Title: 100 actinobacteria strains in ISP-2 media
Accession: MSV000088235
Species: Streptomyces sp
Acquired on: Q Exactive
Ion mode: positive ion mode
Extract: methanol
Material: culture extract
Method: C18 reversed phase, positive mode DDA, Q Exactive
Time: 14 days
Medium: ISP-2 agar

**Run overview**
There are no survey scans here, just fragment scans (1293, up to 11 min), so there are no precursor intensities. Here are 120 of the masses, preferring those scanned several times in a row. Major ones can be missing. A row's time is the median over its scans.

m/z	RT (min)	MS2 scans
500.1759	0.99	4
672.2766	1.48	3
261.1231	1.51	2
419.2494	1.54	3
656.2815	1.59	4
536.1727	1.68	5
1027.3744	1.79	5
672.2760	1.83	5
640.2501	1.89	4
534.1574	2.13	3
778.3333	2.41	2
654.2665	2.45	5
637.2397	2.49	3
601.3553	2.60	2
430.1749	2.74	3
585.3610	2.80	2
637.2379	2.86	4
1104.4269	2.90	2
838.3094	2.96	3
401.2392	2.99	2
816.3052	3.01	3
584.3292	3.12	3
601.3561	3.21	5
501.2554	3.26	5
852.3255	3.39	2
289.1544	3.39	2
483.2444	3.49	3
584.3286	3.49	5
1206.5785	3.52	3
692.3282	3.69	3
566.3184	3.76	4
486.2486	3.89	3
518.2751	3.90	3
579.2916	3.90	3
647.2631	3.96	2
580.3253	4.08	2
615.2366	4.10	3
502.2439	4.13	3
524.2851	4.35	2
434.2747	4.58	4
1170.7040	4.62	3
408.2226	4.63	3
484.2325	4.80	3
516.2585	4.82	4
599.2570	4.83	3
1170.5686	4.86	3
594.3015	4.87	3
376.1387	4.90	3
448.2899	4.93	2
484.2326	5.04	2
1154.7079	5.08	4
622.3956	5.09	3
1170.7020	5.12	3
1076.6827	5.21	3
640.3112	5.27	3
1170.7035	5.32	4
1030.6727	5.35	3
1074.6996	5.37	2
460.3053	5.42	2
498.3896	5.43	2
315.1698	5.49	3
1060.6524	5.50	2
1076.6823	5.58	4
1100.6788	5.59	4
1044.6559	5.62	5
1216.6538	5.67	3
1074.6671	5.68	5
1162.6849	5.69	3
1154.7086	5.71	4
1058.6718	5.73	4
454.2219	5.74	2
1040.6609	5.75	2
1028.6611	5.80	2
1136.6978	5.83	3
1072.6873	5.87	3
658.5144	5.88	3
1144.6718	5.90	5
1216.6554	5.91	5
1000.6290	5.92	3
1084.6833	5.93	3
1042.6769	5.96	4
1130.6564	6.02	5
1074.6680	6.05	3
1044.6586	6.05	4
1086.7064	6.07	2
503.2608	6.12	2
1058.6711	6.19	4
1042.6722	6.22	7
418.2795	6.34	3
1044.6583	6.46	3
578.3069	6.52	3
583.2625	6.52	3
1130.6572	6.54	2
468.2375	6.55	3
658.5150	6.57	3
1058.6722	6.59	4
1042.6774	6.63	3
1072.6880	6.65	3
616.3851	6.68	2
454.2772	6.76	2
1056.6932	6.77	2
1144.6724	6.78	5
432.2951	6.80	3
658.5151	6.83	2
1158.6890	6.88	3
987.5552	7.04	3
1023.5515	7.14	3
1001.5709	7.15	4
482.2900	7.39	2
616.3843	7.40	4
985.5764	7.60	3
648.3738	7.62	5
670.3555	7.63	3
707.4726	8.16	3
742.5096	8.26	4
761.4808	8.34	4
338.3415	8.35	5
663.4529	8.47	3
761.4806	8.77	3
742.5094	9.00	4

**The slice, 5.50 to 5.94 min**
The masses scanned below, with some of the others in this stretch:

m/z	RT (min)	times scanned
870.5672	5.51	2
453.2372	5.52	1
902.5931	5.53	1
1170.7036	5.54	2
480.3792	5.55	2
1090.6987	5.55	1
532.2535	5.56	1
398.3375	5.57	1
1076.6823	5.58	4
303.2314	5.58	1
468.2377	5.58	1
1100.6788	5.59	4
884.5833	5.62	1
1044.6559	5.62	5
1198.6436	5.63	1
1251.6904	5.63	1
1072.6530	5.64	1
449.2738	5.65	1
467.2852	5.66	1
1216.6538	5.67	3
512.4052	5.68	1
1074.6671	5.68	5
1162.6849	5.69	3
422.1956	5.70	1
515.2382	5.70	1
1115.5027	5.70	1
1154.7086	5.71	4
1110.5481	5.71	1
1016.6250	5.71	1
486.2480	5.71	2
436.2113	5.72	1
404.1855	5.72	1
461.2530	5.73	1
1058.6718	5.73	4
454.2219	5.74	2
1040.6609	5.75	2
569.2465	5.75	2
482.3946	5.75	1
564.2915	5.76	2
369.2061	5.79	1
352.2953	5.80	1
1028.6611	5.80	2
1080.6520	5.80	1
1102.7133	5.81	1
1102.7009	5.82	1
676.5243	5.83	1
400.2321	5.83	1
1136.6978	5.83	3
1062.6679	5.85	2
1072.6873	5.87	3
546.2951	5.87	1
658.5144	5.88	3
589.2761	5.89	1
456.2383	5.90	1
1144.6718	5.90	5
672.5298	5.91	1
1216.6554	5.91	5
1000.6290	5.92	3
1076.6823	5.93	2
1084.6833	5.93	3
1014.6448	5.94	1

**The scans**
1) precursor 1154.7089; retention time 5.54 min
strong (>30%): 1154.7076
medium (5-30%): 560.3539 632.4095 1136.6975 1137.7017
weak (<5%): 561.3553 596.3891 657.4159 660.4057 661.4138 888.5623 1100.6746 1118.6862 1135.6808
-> Tentative composition C63H100N3O16+. (p = 0.54).
Peak formulas, by exact mass: 660.4057 C32H58N3O11+; 888.5623 C53H78NO10+; 1118.6862 C63H96N3O14+ (loss of 2 H2O); 1136.6975 C63H98N3O15+ (loss of H2O); 1154.7076 C63H100N3O16+ precursor

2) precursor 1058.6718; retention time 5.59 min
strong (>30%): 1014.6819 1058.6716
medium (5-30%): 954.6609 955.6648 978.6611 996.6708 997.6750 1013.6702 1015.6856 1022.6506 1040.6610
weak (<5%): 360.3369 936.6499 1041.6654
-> [M+H]+ of C54H95N3O17; probably Niphithricin A, Copiamycin, CNC(=N)NCCCC=CCCCC(C)CC(C)C1OC(=O)C=CC(C)C(O)CC(O)C(C)C(O)CCC(C)C(O)CC2(O)OC(CC(OC(=O)CC(=O)O)CC(O)CC(O)C(C)C(O)C=CC1C)CC(O)C2O or a near isomer. (p = 0.77). Class: Macrolides and analogues.
Possible structures for C54H95N3O17 [M+H]+ (probability): Niphithricin A, Copiamycin, CNC(=N)NCCCC=CCCCC(C)CC(C)C1OC(=O)C=CC(C)C(O)CC(O)C(C)C(O)CCC(C)C(O)CC2(O)OC(CC(OC(=O)CC(=O)O)CC(O)CC(O)C(C)C(O)C=CC1C)CC(O)C2O: 36%; none of these: 64%
Peak formulas, by exact mass: 954.6609 C51H92N3O13+; 978.6611 C53H92N3O13+ (loss of CH4O4); 996.6708 C53H94N3O14+ (loss of CH2O3); 1014.6819 C53H96N3O15+ (loss of CO2); 1022.6506 C54H92N3O15+ (loss of 2 H2O); 1040.6610 C54H94N3O16+ (loss of H2O); 1058.6716 C54H96N3O17+ precursor

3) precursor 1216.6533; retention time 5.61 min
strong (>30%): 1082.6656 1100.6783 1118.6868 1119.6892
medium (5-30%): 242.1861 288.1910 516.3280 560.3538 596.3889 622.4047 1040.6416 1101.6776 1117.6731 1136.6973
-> Losses from the precursor: SO3 to 1136.6973.

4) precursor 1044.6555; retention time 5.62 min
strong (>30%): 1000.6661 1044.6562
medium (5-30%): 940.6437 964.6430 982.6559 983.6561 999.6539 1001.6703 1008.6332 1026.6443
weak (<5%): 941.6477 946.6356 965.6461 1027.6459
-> [M+H]+ of C53H93N3O17; a weak lead is Neocopiamycin A, CC(CCCC=CCCCNC(=N)N)CC(C)C1OC(=O)C=CC(C)C(O)CC(O)C(C)C(O)CCC(C)C(O)CC2(O)OC(CC(OC(=O)CC(=O)O)CC(O)CC(O)C(C)C(O)C=CC1C)CC(O)C2O or something close to it. (p = 0.53). Class: Macrolides and analogues.
Possible structures for C53H93N3O17 [M+H]+ (probability): Neocopiamycin A, CC(CCCC=CCCCNC(=N)N)CC(C)C1OC(=O)C=CC(C)C(O)CC(O)C(C)C(O)CCC(C)C(O)CC2(O)OC(CC(OC(=O)CC(=O)O)CC(O)CC(O)C(C)C(O)C=CC1C)CC(O)C2O: 45%; CNC(=N)NCCCC=CCCCC(C)CC(C)C1CC=CC(O)C(C)C(O)CC(O)CC(OC(=O)CC(=O)O)CC2CC(O)C(O)C(O)(CC(O)C(C)CCC(O)C(C)C(O)CC(O)C(C)C=CC(=O)O1)O2 (in silico): 3%; none of these: 52%
Peak formulas, by exact mass: 982.6559 C52H92N3O14+ (loss of CH2O3); 1000.6661 C52H94N3O15+ (loss of CO2); 1008.6332 C53H90N3O15+ (loss of 2 H2O); 1026.6443 C53H92N3O16+ (loss of H2O); 1044.6562 C53H94N3O17+ precursor

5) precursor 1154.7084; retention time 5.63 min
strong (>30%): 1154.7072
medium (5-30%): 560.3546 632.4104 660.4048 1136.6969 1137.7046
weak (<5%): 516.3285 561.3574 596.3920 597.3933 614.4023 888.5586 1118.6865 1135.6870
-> Tentative composition C63H100N3O16+. (p = 0.54).
Peak formulas, by exact mass: 516.3285 C25H46N3O8+; 660.4048 C32H58N3O11+; 1118.6865 C63H96N3O14+ (loss of 2 H2O); 1135.6870 C63H97N3O15+•; 1136.6969 C63H98N3O15+ (loss of H2O); 1137.7046 C63H99N3O15+•; 1154.7072 C63H100N3O16+ precursor

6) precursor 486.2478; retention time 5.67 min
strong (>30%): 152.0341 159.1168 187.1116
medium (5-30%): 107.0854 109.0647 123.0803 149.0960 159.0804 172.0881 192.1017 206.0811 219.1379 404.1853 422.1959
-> Ion formula C27H36NO7+; adduct and structure open. (p = 0.99).
Peak formulas, by exact mass: 107.0854 C8H11+; 109.0647 C7H9O+; 123.0803 C8H11O+; 149.0960 C10H13O+; 152.0341 C7H6NO3+; 159.0804 C11H11O+; 159.1168 C12H15+; 172.0881 C12H12O+•; 187.1116 C13H15O+; 192.1017 C11H14NO2+; 206.0811 C11H12NO3+; 219.1379 C14H19O2+; 404.1853 C25H26NO4+; 422.1959 C25H28NO5+

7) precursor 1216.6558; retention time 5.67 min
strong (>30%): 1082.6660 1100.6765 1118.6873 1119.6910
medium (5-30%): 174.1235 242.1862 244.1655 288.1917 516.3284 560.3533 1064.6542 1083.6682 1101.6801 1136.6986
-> Losses from the precursor: SO3 to 1136.6986. By mass alone: 174.1235 C7H16N3O2+.

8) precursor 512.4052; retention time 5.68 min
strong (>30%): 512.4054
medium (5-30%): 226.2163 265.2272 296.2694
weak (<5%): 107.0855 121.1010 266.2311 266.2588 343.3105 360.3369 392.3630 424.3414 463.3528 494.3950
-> Tentative composition C28H54N3O5+. (p = 0.65).
Peak formulas, by exact mass: 107.0855 C8H11+; 121.1010 C9H13+; 226.2163 C14H28NO+; 265.2272 C16H29N2O+; 266.2588 C16H32N3+; 296.2694 C17H34N3O+; 360.3369 C23H42N3+; 392.3630 C24H46N3O+; 424.3414 C25H46NO4+ (loss of C3H8N2O); 463.3528 C27H47N2O4+; 494.3950 C28H52N3O4+ (loss of H2O); 512.4054 C28H54N3O5+ precursor

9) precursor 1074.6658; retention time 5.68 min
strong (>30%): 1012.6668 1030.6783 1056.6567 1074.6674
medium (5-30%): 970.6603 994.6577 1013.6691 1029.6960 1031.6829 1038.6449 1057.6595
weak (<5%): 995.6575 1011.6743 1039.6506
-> Tentative composition C54H96N3O18+. (p = 0.61).
Peak formulas, by exact mass: 994.6577 C53H92N3O14+ (loss of CH4O4); 1012.6668 C53H94N3O15+ (loss of CH2O3); 1030.6783 C53H96N3O16+ (loss of CO2); 1038.6449 C54H92N3O16+ (loss of 2 H2O); 1056.6567 C54H94N3O17+ (loss of H2O); 1074.6674 C54H96N3O18+ precursor

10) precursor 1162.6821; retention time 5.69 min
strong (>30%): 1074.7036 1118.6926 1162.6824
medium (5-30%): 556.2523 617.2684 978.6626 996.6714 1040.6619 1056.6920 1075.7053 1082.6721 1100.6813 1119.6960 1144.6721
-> Losses from the precursor: H2O to 1144.6721, CO2 to 1118.6926.

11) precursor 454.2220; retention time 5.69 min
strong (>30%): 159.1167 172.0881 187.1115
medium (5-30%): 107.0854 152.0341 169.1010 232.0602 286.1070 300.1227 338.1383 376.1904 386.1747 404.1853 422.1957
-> Ion formula C26H32NO6+; adduct and structure open. (p = 0.94).
Peak formulas, by exact mass: 107.0854 C8H11+; 152.0341 C7H6NO3+; 159.1167 C12H15+; 169.1010 C13H13+; 172.0881 C12H12O+•; 187.1115 C13H15O+; 232.0602 C12H10NO4+; 286.1070 C16H16NO4+; 300.1227 C17H18NO4+; 338.1383 C20H20NO4+; 376.1904 C24H26NO3+ (loss of C2H6O3); 386.1747 C25H24NO3+; 404.1853 C25H26NO4+; 422.1957 C25H28NO5+ (loss of CH4O)

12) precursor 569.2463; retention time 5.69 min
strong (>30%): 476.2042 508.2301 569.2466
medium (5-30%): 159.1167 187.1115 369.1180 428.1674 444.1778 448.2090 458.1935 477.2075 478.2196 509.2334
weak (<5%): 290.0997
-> Ion formula C28H38N2NaO9+; adduct and structure open. (p = 1.00).
Peak formulas, by exact mass: 159.1167 C12H15+; 187.1115 C13H15O+; 290.0997 C13H17NNaO5+; 369.1180 C17H21O9+; 428.1674 C21H27NNaO7+; 448.2090 C25H31NNaO5+; 476.2042 C26H31NNaO6+ (loss of C2H7NO3); 478.2196 C26H33NNaO6+ (loss of C2H5NO3); 508.2301 C27H35NNaO7+ (loss of CH3NO2); 569.2466 C28H38N2NaO9+ precursor

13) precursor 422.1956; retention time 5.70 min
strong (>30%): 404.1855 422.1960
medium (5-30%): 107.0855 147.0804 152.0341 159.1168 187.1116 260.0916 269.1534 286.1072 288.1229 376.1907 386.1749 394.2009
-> Ion formula C25H28NO5+; adduct and structure open. (p = 1.00).
Peak formulas, by exact mass: 107.0855 C8H11+; 147.0804 C10H11O+; 152.0341 C7H6NO3+; 159.1168 C12H15+; 187.1116 C13H15O+; 260.0916 C14H14NO4+; 269.1534 C18H21O2+; 286.1072 C16H16NO4+; 288.1229 C16H18NO4+; 376.1907 C24H26NO3+ (loss of CH2O2); 386.1749 C25H24NO3+ (loss of 2 H2O); 394.2009 C24H28NO4+ (loss of CO); 404.1855 C25H26NO4+ (loss of H2O); 422.1960 C25H28NO5+ precursor

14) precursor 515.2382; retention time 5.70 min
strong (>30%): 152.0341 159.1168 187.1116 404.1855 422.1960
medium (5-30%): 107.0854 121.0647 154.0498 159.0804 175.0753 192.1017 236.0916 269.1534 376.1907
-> C27H35N2O8+; most likely C27H34N2O8 as [M+H]+. No structure assigned. (p = 0.86).
Peak formulas, by exact mass: 107.0854 C8H11+; 121.0647 C8H9O+; 152.0341 C7H6NO3+; 154.0498 C7H8NO3+; 159.0804 C11H11O+; 159.1168 C12H15+; 175.0753 C11H11O2+; 187.1116 C13H15O+; 192.1017 C11H14NO2+; 236.0916 C12H14NO4+; 269.1534 C18H21O2+; 376.1907 C24H26NO3+; 404.1855 C25H26NO4+; 422.1960 C25H28NO5+ (loss of C2H7NO3)

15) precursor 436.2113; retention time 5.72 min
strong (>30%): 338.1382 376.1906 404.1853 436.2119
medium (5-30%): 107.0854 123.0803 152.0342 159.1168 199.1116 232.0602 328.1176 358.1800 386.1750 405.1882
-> Ion formula C26H30NO5+; adduct and structure open. (p = 1.00).
Peak formulas, by exact mass: 107.0854 C8H11+; 123.0803 C8H11O+; 152.0342 C7H6NO3+; 159.1168 C12H15+; 199.1116 C14H15O+; 232.0602 C12H10NO4+; 328.1176 C18H18NO5+; 338.1382 C20H20NO4+ (loss of C6H10O); 358.1800 C24H24NO2+ (loss of C2H6O3); 376.1906 C24H26NO3+ (loss of C2H4O2); 386.1750 C25H24NO3+; 404.1853 C25H26NO4+ (loss of CH4O); 436.2119 C26H30NO5+ precursor

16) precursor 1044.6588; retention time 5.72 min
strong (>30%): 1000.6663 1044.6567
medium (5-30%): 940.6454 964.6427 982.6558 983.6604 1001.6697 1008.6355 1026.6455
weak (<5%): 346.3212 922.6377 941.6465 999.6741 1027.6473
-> [M+H]+ of C53H93N3O17; a weak lead is Neocopiamycin A, CC(CCCC=CCCCNC(=N)N)CC(C)C1OC(=O)C=CC(C)C(O)CC(O)C(C)C(O)CCC(C)C(O)CC2(O)OC(CC(OC(=O)CC(=O)O)CC(O)CC(O)C(C)C(O)C=CC1C)CC(O)C2O or something close to it. (p = 0.53).
Possible structures for C53H93N3O17 [M+H]+ (probability): Neocopiamycin A, CC(CCCC=CCCCNC(=N)N)CC(C)C1OC(=O)C=CC(C)C(O)CC(O)C(C)C(O)CCC(C)C(O)CC2(O)OC(CC(OC(=O)CC(=O)O)CC(O)CC(O)C(C)C(O)C=CC1C)CC(O)C2O: 45%; CNC(=N)NCCCC=CCCCC(C)CC(C)C1CC=CC(O)C(C)C(O)CC(O)CC(OC(=O)CC(=O)O)CC2CC(O)C(O)C(O)(CC(O)C(C)CCC(O)C(C)C(O)CC(O)C(C)C=CC(=O)O1)O2 (in silico): 3%; none of these: 52%
Peak formulas, by exact mass: 940.6454 C50H90N3O13+; 982.6558 C52H92N3O14+ (loss of CH2O3); 1000.6663 C52H94N3O15+ (loss of CO2); 1008.6355 C53H90N3O15+ (loss of 2 H2O); 1026.6455 C53H92N3O16+ (loss of H2O); 1044.6567 C53H94N3O17+ precursor

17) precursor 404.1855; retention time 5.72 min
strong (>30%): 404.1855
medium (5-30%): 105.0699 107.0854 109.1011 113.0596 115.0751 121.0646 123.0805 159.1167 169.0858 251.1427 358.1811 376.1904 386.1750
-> Tentative composition C25H26NO4+. (p = 0.60).
Peak formulas, by exact mass: 105.0699 C8H9+; 107.0854 C8H11+; 109.1011 C8H13+; 113.0596 C6H9O2+; 115.0751 C6H11O2+; 121.0646 C8H9O+; 123.0805 C8H11O+; 159.1167 C12H15+; 169.0858 C9H13O3+; 251.1427 C18H19O+; 358.1811 C24H24NO2+ (loss of CH2O2); 376.1904 C24H26NO3+ (loss of CO); 386.1750 C25H24NO3+ (loss of H2O); 404.1855 C25H26NO4+ precursor

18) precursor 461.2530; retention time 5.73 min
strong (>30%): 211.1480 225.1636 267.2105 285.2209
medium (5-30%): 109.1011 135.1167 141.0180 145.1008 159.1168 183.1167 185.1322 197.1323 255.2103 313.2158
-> Tentative composition C26H37O7+. (p = 0.85).
Peak formulas, by exact mass: 109.1011 C8H13+; 135.1167 C10H15+; 141.0180 C6H5O4+; 145.1008 C11H13+; 159.1168 C12H15+; 183.1167 C14H15+; 185.1322 C14H17+; 197.1323 C15H17+; 211.1480 C16H19+; 225.1636 C17H21+; 255.2103 C19H27+; 267.2105 C20H27+; 285.2209 C20H29O+; 313.2158 C21H29O2+

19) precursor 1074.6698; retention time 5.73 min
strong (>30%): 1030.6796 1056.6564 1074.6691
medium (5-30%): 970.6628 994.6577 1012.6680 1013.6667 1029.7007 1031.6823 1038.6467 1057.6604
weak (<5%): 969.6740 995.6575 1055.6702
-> Tentative composition C54H96N3O18+. (p = 0.61).
Peak formulas, by exact mass: 994.6577 C53H92N3O14+ (loss of CH4O4); 1012.6680 C53H94N3O15+ (loss of CH2O3); 1030.6796 C53H96N3O16+ (loss of CO2); 1038.6467 C54H92N3O16+ (loss of 2 H2O); 1056.6564 C54H94N3O17+ (loss of H2O); 1074.6691 C54H96N3O18+ precursor

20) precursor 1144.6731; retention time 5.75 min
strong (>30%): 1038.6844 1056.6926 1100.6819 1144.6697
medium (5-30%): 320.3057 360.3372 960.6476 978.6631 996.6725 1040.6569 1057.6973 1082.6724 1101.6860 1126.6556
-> Tentative composition C57H98N3O20+. (p = 0.54).
Peak formulas, by exact mass: 320.3057 C20H38N3+; 360.3372 C23H42N3+; 978.6631 C53H92N3O13+; 996.6725 C53H94N3O14+; 1038.6844 C55H96N3O15+; 1056.6926 C55H98N3O16+ (loss of C2O4); 1082.6724 C56H96N3O17+ (loss of CH2O3); 1100.6819 C56H98N3O18+ (loss of CO2); 1144.6697 C57H98N3O20+ precursor

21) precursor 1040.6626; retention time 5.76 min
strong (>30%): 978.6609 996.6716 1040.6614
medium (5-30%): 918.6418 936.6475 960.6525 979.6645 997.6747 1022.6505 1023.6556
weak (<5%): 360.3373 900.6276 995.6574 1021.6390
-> Appears at about the same time as scan 2, and together they fit one molecule, C54H95N3O17, as [M+H]+ there and [M+H-H2O]+ here. From this scan alone: Tentative composition C53H91N7NaO12+. (p = 0.51).
Peak formulas, by exact mass: 978.6609 C52H89N7NaO9+ (loss of CH2O3); 996.6716 C52H91N7NaO10+ (loss of CO2); 1022.6505 C53H89N7NaO11+ (loss of H2O); 1040.6614 C53H91N7NaO12+ precursor

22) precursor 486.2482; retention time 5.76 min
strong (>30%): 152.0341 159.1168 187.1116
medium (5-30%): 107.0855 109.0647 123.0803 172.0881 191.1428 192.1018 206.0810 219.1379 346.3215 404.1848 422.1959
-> Ion formula C27H36NO7+; adduct and structure open. (p = 0.99).
Peak formulas, by exact mass: 107.0855 C8H11+; 109.0647 C7H9O+; 123.0803 C8H11O+; 152.0341 C7H6NO3+; 159.1168 C12H15+; 172.0881 C12H12O+•; 187.1116 C13H15O+; 191.1428 C13H19O+; 192.1018 C11H14NO2+; 206.0810 C11H12NO3+; 219.1379 C14H19O2+; 404.1848 C25H26NO4+; 422.1959 C25H28NO5+

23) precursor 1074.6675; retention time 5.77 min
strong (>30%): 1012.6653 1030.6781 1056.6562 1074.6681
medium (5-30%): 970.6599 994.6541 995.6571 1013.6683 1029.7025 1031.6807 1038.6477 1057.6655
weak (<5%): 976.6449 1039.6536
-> Tentative composition C54H96N3O18+. (p = 0.61).
Peak formulas, by exact mass: 970.6599 C51H92N3O14+; 976.6449 C53H90N3O13+; 1012.6653 C53H94N3O15+ (loss of CH2O3); 1030.6781 C53H96N3O16+ (loss of CO2); 1038.6477 C54H92N3O16+ (loss of 2 H2O); 1056.6562 C54H94N3O17+ (loss of H2O); 1057.6655 C54H95N3O17+•; 1074.6681 C54H96N3O18+ precursor

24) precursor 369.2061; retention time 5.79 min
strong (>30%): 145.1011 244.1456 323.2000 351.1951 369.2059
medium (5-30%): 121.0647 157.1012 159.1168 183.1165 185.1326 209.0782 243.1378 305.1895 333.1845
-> Ion formula C23H29O4+; adduct and structure open. (p = 0.97).
Peak formulas, by exact mass: 121.0647 C8H9O+; 145.1011 C11H13+; 157.1012 C12H13+; 159.1168 C12H15+; 183.1165 C14H15+; 185.1326 C14H17+; 243.1378 C16H19O2+; 244.1456 C16H20O2+•; 305.1895 C22H25O+ (loss of CH2O2 + H2O); 323.2000 C22H27O2+ (loss of CH2O2); 333.1845 C23H25O2+ (loss of 2 H2O); 351.1951 C23H27O3+ (loss of H2O); 369.2059 C23H29O4+ precursor

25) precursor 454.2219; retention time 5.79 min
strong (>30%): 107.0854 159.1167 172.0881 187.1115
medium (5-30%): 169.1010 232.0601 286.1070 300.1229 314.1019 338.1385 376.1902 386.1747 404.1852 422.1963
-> Ion formula C26H32NO6+; adduct and structure open. (p = 0.94).
Peak formulas, by exact mass: 107.0854 C8H11+; 159.1167 C12H15+; 169.1010 C13H13+; 172.0881 C12H12O+•; 187.1115 C13H15O+; 232.0601 C12H10NO4+; 286.1070 C16H16NO4+; 300.1229 C17H18NO4+; 314.1019 C17H16NO5+; 338.1385 C20H20NO4+; 376.1902 C24H26NO3+ (loss of C2H6O3); 386.1747 C25H24NO3+; 404.1852 C25H26NO4+; 422.1963 C25H28NO5+ (loss of CH4O)

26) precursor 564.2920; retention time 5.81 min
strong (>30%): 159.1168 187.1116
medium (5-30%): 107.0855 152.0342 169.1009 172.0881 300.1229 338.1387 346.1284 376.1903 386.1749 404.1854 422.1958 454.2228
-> C28H42N3O9+; most likely C28H38N2O9 as [M+NH4]+. No structure assigned. (p = 0.86).
Possible structures for C28H38N2O9 [M+NH4]+ (probability): 17-O-Demethylgeldanamycin, COC1C=CC=C(C)C(=O)NC2=CC(=O)C(=O)C(=C2O)CC(C)CC(OC)C(O)C(C)C=C(C)C1OC(N)=O: 10%; none of these: 90%
Peak formulas, by exact mass: 107.0855 C8H11+; 152.0342 C7H6NO3+; 159.1168 C12H15+; 169.1009 C13H13+; 172.0881 C12H12O+•; 187.1116 C13H15O+; 300.1229 C17H18NO4+; 346.1284 C18H20NO6+; 386.1749 C25H24NO3+; 404.1854 C25H26NO4+; 422.1958 C25H28NO5+; 454.2228 C26H32NO6+

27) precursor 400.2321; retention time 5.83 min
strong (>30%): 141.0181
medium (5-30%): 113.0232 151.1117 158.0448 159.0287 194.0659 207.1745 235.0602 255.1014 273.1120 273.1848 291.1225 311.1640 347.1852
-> C20H34NO7+; most likely C20H30O7 as [M+NH4]+. No structure assigned. (p = 0.99). Class: Organooxygen compounds.
Peak formulas, by exact mass: 113.0232 C5H5O3+; 141.0181 C6H5O4+; 151.1117 C10H15O+; 158.0448 C6H8NO4+; 159.0287 C6H7O5+; 194.0659 C6H12NO6+; 207.1745 C14H23O+; 273.1848 C18H25O2+; 311.1640 C20H23O3+; 347.1852 C20H27O5+ (loss of 2 H2O + NH3)

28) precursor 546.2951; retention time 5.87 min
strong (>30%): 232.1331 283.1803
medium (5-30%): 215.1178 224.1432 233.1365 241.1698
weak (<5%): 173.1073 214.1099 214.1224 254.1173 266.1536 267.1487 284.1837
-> Tentative formulas, best first: C32H40N3O5+ 0.23.

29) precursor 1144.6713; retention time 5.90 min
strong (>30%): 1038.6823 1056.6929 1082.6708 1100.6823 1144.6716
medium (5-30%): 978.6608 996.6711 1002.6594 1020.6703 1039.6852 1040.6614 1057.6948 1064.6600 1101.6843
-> Tentative composition C57H98N3O20+. (p = 0.54).
Peak formulas, by exact mass: 978.6608 C53H92N3O13+; 996.6711 C53H94N3O14+; 1020.6703 C55H94N3O14+; 1038.6823 C55H96N3O15+; 1040.6614 C54H94N3O16+; 1056.6929 C55H98N3O16+ (loss of C2O4); 1064.6600 C56H94N3O16+ (loss of CH4O4); 1082.6708 C56H96N3O17+ (loss of CH2O3); 1100.6823 C56H98N3O18+ (loss of CO2); 1144.6716 C57H98N3O20+ precursor

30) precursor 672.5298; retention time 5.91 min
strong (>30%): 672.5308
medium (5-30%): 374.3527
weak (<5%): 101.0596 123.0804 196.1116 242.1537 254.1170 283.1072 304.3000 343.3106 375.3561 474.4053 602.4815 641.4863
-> Tentative formulas, best first: C40H70N3O5+ 0.58. Under C40H70N3O5+: peaks explained: 641.4863 C39H65N2O5+, 474.4053 C29H52N3O2+, 374.3527 C24H44N3+, 343.3106 C23H39N2+, 304.3000 C21H38N+, 283.1072 C16H15N2O3+, 254.1170 C16H16NO2+, 242.1537 C16H20NO+, 196.1116 C14H14N+, 123.0804 C8H11O+, 101.0596 C5H9O2+.

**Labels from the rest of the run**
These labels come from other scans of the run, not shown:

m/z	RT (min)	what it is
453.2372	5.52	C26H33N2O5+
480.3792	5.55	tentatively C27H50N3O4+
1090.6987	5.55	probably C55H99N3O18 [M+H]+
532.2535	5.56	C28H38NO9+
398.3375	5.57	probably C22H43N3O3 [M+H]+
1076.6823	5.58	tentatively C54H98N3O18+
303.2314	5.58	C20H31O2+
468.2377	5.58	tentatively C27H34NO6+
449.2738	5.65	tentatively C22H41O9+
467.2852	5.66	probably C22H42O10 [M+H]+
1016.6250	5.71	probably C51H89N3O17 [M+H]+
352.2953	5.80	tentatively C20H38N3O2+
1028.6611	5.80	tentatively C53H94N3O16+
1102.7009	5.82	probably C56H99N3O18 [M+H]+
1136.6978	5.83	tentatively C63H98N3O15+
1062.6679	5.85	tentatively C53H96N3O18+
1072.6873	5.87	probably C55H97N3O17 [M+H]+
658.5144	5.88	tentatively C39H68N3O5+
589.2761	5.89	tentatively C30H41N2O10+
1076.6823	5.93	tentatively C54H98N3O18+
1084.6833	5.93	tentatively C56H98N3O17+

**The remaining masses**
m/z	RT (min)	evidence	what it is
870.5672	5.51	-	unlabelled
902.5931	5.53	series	probably a PEG-type polymer or detergent, one of a series with steps of C2H4O
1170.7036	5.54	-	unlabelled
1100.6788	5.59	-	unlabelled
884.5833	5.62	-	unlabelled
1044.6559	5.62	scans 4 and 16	tentatively Neocopiamycin A or an isomer, C53H93N3O17 [M+H]+
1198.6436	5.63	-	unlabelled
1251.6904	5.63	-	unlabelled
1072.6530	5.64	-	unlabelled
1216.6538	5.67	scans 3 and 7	unlabelled
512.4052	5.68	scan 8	tentatively C28H54N3O5+
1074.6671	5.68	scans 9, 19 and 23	tentatively C54H96N3O18+
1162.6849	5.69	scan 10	unlabelled
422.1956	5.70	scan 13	C25H28NO5+
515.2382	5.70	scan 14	probably C27H34N2O8 [M+H]+
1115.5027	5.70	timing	probably [2M+Na]+ of the molecule that gives 564.2915 (C28H38N2O9)
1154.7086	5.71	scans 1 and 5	tentatively C63H100N3O16+
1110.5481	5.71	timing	probably [2M+NH4]+ of the molecule that gives 564.2915 (C28H38N2O9)
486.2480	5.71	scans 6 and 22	C27H36NO7+
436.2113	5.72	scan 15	C26H30NO5+
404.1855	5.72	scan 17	tentatively C25H26NO4+
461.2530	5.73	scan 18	tentatively C26H37O7+
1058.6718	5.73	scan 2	likely Niphithricin A, Copiamycin or an isomer, C54H95N3O17 [M+H]+
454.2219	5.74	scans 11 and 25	C26H32NO6+
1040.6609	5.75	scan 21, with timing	tentatively C53H91N7NaO12+, though it may just be [M+H-H2O]+ of the molecule that gives 1058.6718 (likely Niphithricin A, Copiamycin or an isomer)
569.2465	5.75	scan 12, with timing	probably [M+Na]+ of the molecule that gives 564.2915 (C28H38N2O9)
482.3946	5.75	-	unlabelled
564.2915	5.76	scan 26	probably C28H38N2O9 [M+NH4]+
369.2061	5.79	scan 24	C23H29O4+
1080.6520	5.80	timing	probably [M+Na]+ of the molecule that gives 1058.6718 (likely Niphithricin A, Copiamycin or an isomer)
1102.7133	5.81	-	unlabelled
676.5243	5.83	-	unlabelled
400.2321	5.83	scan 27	probably C20H30O7 [M+NH4]+
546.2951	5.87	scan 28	unlabelled
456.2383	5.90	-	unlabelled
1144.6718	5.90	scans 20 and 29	tentatively C57H98N3O20+
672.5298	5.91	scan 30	unlabelled
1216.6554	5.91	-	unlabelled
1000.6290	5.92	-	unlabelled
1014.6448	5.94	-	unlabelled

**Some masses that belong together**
- At 5.73 min, 2 masses probably come from one molecule, likely Niphithricin A, Copiamycin or an isomer (C54H95N3O17): 1058.6718 [M+H]+ and 1080.6520 [M+Na]+.
- At 5.76 min, 4 masses probably come from one molecule, C28H38N2O9: 564.2915 [M+NH4]+, 569.2465 [M+Na]+, 1115.5027 [2M+Na]+ and 1110.5481 [2M+NH4]+.